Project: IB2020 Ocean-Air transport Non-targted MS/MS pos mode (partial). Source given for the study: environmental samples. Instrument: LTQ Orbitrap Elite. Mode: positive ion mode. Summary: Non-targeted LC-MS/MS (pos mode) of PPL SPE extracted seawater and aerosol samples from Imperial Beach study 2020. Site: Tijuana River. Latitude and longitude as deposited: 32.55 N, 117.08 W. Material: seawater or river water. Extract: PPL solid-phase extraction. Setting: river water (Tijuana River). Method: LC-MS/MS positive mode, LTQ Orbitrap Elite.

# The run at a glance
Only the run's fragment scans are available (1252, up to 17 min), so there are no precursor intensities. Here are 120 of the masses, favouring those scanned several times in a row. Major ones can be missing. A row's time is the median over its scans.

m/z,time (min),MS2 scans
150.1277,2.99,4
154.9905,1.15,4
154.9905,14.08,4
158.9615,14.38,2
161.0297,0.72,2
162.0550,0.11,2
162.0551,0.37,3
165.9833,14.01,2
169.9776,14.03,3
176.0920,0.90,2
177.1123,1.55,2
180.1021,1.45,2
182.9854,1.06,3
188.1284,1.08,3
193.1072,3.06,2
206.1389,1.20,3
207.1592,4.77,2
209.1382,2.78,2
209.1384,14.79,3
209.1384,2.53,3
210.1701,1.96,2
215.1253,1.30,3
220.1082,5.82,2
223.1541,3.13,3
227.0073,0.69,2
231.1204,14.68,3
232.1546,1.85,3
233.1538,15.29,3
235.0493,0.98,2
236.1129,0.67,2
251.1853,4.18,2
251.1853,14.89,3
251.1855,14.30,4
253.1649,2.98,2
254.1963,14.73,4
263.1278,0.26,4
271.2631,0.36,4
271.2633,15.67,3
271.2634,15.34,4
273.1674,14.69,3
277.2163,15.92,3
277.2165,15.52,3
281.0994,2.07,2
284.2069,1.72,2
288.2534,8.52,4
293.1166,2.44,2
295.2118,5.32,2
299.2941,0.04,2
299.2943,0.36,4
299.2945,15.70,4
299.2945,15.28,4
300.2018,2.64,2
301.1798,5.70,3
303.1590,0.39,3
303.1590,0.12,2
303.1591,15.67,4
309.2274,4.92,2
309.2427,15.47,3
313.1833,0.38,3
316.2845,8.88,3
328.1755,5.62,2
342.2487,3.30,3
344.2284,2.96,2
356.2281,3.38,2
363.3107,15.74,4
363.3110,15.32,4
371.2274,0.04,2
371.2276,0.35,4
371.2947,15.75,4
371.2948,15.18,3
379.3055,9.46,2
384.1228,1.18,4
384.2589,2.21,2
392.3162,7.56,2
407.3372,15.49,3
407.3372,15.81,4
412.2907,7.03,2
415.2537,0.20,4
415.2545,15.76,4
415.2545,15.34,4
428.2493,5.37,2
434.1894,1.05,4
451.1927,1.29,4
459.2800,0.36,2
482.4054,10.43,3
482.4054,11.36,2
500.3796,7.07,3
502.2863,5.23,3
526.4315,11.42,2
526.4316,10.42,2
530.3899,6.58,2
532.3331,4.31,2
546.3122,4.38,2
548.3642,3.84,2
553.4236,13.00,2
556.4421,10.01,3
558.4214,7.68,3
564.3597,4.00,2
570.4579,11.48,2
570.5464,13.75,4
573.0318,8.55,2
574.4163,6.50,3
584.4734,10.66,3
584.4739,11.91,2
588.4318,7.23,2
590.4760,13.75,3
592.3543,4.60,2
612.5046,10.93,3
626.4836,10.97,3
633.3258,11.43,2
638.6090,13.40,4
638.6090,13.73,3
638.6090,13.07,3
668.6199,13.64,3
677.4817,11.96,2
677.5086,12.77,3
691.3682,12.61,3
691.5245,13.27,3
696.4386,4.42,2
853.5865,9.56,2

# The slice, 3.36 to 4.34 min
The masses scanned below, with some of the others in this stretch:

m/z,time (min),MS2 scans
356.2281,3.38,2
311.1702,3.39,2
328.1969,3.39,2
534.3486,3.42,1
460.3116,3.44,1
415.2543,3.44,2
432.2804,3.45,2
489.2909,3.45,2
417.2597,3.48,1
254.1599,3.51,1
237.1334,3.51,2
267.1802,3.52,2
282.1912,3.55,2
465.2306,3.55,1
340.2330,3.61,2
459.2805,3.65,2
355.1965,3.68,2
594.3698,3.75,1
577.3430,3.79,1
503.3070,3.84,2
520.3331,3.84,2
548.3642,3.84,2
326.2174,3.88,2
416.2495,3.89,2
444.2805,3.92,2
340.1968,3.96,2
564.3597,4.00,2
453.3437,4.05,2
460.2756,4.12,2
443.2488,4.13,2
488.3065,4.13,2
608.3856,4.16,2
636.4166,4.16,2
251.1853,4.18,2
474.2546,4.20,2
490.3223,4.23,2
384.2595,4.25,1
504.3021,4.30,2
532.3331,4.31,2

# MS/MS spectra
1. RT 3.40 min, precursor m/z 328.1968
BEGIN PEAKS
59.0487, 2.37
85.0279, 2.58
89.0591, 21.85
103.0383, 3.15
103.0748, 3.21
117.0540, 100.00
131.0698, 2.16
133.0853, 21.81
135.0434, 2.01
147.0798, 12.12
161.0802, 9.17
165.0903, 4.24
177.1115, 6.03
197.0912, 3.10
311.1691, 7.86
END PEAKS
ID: Likely COC(=O)COCCOCCOCCOCCOCCO (C13H26O8, [M+NH4]+). Class: Carboxylic acids and derivatives.
Annotated peaks: 311.1691: C13H27O8+ (loss of NH3); 177.1115: C8H17O4+; 165.0903: C10H13O2+; 161.0802: C7H13O4+; 147.0798: C10H11O+; 117.0540: C5H9O3+; 89.0591: C4H9O2+
Ranked candidates for C13H26O8 [M+NH4]+: COC(=O)COCCOCCOCCOCCOCCO 0.72; not listed 0.28

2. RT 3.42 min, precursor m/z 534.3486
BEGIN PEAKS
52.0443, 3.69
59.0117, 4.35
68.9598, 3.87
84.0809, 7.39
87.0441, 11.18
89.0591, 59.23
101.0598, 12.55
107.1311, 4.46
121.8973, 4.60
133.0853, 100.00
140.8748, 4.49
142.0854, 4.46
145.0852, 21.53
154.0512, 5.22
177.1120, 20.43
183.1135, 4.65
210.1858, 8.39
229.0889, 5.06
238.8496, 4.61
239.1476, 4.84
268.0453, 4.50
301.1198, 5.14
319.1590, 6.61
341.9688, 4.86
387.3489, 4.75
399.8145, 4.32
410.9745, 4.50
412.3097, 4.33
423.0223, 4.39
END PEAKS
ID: Ion C23H52NO12+, likely [M+NH4]+ of C23H48O12; structure open.
Annotated peaks: 239.1476: C10H23O6+; 177.1120: C8H17O4+; 145.0852: C7H13O3+; 101.0598: C5H9O2+; 89.0591: C4H9O2+; 87.0441: C4H7O2+; 59.0117: C2H3O2+
Ranked candidates for C23H48O12 [M+NH4]+: COCCOCCOCCOCCOCCOCCOCCOCCOCCOCCOCCO 0.17; CC(O)COCCOCCOCCOCCOCCOCCOCCOCCOCCOCCO 0.08; not listed 0.75

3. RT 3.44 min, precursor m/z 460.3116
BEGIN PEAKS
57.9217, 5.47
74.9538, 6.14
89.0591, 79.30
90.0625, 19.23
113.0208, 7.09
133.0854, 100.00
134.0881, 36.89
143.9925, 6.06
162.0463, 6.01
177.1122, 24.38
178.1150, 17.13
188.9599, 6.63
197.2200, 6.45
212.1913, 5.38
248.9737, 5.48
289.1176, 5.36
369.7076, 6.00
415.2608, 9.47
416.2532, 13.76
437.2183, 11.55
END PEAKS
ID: Ion C20H46NO10+, likely [M+NH4]+ of C20H42O10; structure open. Class: Organooxygen compounds.
Annotated peaks: 177.1122: C8H17O4+; 89.0591: C4H9O2+
Ranked candidates for C20H42O10 [M+NH4]+: OCCOCCOCCOCCOCCCCOCCOCCOCCOCCO 0.45; PEG-10EO, CCOCCOCCOCCOCCOCCOCCOCCOCCOCCO 0.07; not listed 0.48

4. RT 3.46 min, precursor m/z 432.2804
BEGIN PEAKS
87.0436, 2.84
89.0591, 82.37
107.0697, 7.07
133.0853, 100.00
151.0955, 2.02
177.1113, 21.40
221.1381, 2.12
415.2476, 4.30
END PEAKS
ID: Likely Nonaethylene glycol, OCCOCCOCCOCCOCCOCCOCCOCCOCCO (C18H38O10, [M+NH4]+). Class: Organooxygen compounds.
Annotated peaks: 177.1113: C8H17O4+; 107.0697: C4H11O3+; 89.0591: C4H9O2+
Ranked candidates for C18H38O10 [M+NH4]+: Nonaethylene glycol, OCCOCCOCCOCCOCCOCCOCCOCCOCCO 0.88; not listed 0.12

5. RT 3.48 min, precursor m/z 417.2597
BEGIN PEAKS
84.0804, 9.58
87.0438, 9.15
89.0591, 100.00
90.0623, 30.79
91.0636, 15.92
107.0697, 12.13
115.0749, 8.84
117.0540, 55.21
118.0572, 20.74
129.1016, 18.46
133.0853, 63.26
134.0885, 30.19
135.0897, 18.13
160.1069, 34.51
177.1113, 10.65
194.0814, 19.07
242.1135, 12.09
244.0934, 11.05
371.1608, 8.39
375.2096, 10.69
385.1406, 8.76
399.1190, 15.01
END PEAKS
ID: Ranked ion formulas (unconfirmed): C20H37N2O7+, score 0.08. Fragments with one fitting formula: 160.1069 C6H14N3O2+, 129.1016 C6H13N2O+, 117.0540 C5H9O3+, 115.0749 C6H11O2+, 107.0697 C4H11O3+, 89.0591 C4H9O2+, 87.0438 C4H7O2+, 84.0804 C5H10N+.

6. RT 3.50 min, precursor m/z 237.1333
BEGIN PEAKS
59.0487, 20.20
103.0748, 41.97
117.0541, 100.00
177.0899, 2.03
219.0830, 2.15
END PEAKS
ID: Ion C10H21O6+, likely [M+H]+ of C10H20O6; structure open. Class: Carboxylic acids and derivatives.
Annotated peaks: 117.0541: C5H9O3+; 103.0748: C5H11O2+; 59.0487: C3H7O+
Ranked candidates for C10H20O6 [M+H]+: methyl 2-[2-[2-(2-methoxyethoxy)ethoxy]ethoxy]acetate, COCCOCCOCCOCC(=O)OC 0.39; 2-[2-(2-methoxyethoxy)ethoxy]ethyl 2-methoxyacetate, COCCOCCOCCOC(=O)COC 0.24; not listed 0.37

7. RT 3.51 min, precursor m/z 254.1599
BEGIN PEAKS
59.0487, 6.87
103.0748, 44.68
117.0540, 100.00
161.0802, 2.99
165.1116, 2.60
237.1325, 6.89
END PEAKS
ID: Appears at about the same time as scan 6, and together they fit one molecule, C10H20O6, as [M+H]+ there and [M+NH4]+ here. That would make the ion C10H24NO6+.
Annotated peaks: 237.1325: C10H21O6+ (loss of NH3); 117.0540: C5H9O3+; 103.0748: C5H11O2+; 59.0487: C3H7O+

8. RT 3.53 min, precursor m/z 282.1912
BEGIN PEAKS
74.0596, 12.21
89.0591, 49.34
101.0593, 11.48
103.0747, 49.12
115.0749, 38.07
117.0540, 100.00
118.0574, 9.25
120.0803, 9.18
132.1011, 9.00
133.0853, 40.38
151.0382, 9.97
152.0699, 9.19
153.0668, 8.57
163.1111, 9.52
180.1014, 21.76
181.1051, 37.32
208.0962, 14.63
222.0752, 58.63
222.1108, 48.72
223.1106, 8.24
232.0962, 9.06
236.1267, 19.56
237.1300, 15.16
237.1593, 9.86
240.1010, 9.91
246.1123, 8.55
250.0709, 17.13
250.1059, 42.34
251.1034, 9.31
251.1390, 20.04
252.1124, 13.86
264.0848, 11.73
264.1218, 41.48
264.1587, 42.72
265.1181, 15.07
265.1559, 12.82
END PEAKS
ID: Ion formula C12H28NO6+; adduct and structure open.

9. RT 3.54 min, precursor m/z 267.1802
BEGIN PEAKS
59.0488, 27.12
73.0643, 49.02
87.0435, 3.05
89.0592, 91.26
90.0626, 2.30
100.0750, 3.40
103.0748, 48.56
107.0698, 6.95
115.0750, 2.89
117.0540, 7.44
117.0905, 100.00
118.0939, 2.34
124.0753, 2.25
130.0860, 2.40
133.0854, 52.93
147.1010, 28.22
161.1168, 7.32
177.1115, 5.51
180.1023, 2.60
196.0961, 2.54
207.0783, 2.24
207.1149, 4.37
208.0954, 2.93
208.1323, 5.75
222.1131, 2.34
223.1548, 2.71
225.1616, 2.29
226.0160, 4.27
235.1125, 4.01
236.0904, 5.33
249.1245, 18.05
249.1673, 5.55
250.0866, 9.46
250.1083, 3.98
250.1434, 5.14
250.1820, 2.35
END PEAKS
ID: Level 3: related to the [M+H]+ ion of 2,5,8,11,14-Pentaoxahexadecan-16-ol, COCCOCCOCCOCCOCCO, with +CH2 (+14.0157 Da). So [M+H]+ of C12H26O6. The link is tentative.
Annotated peaks: 177.1115: C8H17O4+ (loss of C4H10O2); 161.1168: C8H17O3+; 147.1010: C7H15O3+; 117.0905: C6H13O2+; 103.0748: C5H11O2+; 89.0592: C4H9O2+; 87.0435: C4H7O2+; 73.0643: C4H9O+; 59.0488: C3H7O+

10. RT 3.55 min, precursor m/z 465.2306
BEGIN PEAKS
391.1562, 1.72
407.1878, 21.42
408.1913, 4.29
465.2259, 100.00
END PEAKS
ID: Tentative composition C19H38NaO11+. This ion alone may not settle the call.
Annotated peaks: 465.2259: C19H38NaO11+ (precursor); 407.1878: C16H32NaO10+ (loss of C3H6O); 391.1562: C15H28NaO10+ (loss of C4H10O)

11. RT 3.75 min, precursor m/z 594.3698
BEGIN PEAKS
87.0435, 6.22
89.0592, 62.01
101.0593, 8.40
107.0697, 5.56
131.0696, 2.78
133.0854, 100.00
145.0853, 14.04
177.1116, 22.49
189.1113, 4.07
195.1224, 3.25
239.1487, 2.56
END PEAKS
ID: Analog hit: dodecaethylene glycol | OCCOCCOCCOCCOCCOCCOCCOCCOCCOCCOCCOCCO | [M+NH4]+ | delta +30.0106 | +CH2O. So [M+NH4]+ of C25H52O14. The formula is firmer than the structure.
Annotated peaks: 177.1116: C8H17O4+; 131.0696: C6H11O3+; 89.0592: C4H9O2+; 87.0435: C4H7O2+

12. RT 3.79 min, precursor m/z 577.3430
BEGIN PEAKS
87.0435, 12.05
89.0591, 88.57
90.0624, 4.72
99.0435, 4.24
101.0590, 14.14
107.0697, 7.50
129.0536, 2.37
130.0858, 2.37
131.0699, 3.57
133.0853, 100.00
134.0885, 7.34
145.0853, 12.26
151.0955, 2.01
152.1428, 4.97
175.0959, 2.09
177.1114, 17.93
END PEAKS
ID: Elutes with scan 11, and together they fit one molecule, C25H52O14, as [M+NH4]+ there and [M+H]+ here. The ion is then C25H53O14+.
Annotated peaks: 177.1114: C8H17O4+; 145.0853: C7H13O3+; 107.0697: C4H11O3+; 101.0590: C5H9O2+; 99.0435: C5H7O2+; 89.0591: C4H9O2+; 87.0435: C4H7O2+

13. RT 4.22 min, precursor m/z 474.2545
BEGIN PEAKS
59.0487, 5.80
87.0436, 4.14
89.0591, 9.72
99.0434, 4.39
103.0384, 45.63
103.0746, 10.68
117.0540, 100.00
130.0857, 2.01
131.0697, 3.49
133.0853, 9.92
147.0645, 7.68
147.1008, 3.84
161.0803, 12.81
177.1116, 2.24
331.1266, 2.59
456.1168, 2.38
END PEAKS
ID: Ion formula C19H40NO12+; adduct and structure open. Class: Carboxylic acids and derivatives.
Annotated peaks: 161.0803: C7H13O4+; 147.0645: C6H11O4+; 117.0540: C5H9O3+; 103.0746: C5H11O2+; 103.0384: C4H7O3+; 99.0434: C5H7O2+; 89.0591: C4H9O2+; 87.0436: C4H7O2+; 59.0487: C3H7O+

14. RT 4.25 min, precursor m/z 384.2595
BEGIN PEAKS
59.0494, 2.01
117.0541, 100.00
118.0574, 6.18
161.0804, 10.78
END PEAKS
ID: Ion C17H38NO8+, likely [M+NH4]+ of C17H34O8; structure open. Class: Carboxylic acids and derivatives.
Annotated peaks: 161.0804: C7H13O4+; 117.0541: C5H9O3+

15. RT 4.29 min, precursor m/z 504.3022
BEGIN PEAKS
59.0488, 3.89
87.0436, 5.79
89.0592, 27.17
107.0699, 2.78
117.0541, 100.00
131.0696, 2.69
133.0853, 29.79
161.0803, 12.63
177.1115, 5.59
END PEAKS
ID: Likely COC(=O)COCCOCCOCCOCCOCCOCCOCCOCCOCCO (C21H42O12, [M+NH4]+). Class: Carboxylic acids and derivatives.
Annotated peaks: 177.1115: C8H17O4+; 161.0803: C7H13O4+; 117.0541: C5H9O3+; 89.0592: C4H9O2+; 87.0436: C4H7O2+
Ranked candidates for C21H42O12 [M+NH4]+: COC(=O)COCCOCCOCCOCCOCCOCCOCCOCCOCCO 0.79; not listed 0.21

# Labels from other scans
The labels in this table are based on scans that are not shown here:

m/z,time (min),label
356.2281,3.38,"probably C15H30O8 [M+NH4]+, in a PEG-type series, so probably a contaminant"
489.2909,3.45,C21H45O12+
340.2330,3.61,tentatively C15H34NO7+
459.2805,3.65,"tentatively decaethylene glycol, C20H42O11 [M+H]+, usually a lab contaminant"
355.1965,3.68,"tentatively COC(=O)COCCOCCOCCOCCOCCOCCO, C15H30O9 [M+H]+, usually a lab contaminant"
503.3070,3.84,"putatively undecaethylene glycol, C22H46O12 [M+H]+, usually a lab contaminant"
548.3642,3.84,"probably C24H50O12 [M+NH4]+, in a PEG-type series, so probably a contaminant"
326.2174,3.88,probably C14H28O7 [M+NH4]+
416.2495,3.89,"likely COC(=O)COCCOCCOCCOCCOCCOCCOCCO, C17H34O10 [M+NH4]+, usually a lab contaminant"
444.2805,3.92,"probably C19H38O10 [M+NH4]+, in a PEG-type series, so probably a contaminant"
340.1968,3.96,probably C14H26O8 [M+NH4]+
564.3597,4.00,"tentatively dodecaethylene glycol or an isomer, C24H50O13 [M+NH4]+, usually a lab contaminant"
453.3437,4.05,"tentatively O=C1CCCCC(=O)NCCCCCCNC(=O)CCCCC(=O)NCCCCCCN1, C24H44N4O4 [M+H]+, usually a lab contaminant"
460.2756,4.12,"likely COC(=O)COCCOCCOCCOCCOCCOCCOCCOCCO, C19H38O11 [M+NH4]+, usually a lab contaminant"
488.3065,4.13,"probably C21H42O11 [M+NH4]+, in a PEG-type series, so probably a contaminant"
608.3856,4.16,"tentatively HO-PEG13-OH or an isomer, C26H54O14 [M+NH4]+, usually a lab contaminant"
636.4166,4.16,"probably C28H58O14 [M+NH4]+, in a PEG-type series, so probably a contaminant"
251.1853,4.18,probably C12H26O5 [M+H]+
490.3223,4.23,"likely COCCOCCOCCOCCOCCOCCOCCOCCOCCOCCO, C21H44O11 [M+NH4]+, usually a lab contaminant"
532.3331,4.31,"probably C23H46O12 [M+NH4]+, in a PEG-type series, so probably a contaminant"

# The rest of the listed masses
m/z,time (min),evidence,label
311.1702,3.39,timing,"probably [M+H]+ of the molecule that gives 328.1969 (likely COC(=O)COCCOCCOCCOCCOCCO), usually a lab contaminant"
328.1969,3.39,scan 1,"likely COC(=O)COCCOCCOCCOCCOCCO, C13H26O8 [M+NH4]+, usually a lab contaminant"
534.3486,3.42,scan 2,probably C23H48O12 [M+NH4]+
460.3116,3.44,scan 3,"probably C20H42O10 [M+NH4]+, in a PEG-type series, so probably a contaminant"
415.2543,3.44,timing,"probably [M+H]+ of the molecule that gives 432.2804 (likely Nonaethylene glycol), usually a lab contaminant"
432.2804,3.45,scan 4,"likely Nonaethylene glycol, C18H38O10 [M+NH4]+, usually a lab contaminant"
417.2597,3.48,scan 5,unlabelled
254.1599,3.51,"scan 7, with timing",probably [M+NH4]+ of the molecule that gives 237.1334 (C10H20O6)
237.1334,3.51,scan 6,probably C10H20O6 [M+H]+
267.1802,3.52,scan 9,probably C12H26O6 [M+H]+
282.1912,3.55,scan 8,probably C12H28NO6+
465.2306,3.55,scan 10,tentatively C19H38NaO11+
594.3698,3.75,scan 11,probably C25H52O14 [M+NH4]+
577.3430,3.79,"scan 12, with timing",probably [M+H]+ of the molecule that gives 594.3698 (C25H52O14)
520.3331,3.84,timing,"probably [M+NH4]+ of the molecule that gives 503.3070 (putatively undecaethylene glycol), usually a lab contaminant"
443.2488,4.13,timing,"probably [M+H]+ of the molecule that gives 460.2756 (likely COC(=O)COCCOCCOCCOCCOCCOCCOCCOCCO), usually a lab contaminant"
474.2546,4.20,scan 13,"C19H40NO12+, in a PEG-type series, so probably a contaminant"
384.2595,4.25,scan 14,probably C17H34O8 [M+NH4]+
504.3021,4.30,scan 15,"likely COC(=O)COCCOCCOCCOCCOCCOCCOCCOCCOCCO, C21H42O12 [M+NH4]+, usually a lab contaminant"

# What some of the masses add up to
- At 3.39 min, 2 masses probably come from one molecule, likely COC(=O)COCCOCCOCCOCCOCCO (C13H26O8), usually a lab contaminant: 328.1969 [M+NH4]+ and 311.1702 [M+H]+.
- At 3.45 min, 2 masses probably come from one molecule, likely Nonaethylene glycol (C18H38O10), usually a lab contaminant: 432.2804 [M+NH4]+ and 415.2543 [M+H]+.
- At 3.51 min, 2 masses probably come from one molecule, C10H20O6: 237.1334 [M+H]+ and 254.1599 [M+NH4]+.
- At 3.75 min, 2 masses probably come from one molecule, C25H52O14: 594.3698 [M+NH4]+ and 577.3430 [M+H]+.
- At 3.84 min, 2 masses probably come from one molecule, putatively undecaethylene glycol (C22H46O12), usually a lab contaminant: 503.3070 [M+H]+ and 520.3331 [M+NH4]+.
- At 4.12 min, 2 masses probably come from one molecule, likely COC(=O)COCCOCCOCCOCCOCCOCCOCCOCCO (C19H38O11), usually a lab contaminant: 460.2756 [M+NH4]+ and 443.2488 [M+H]+.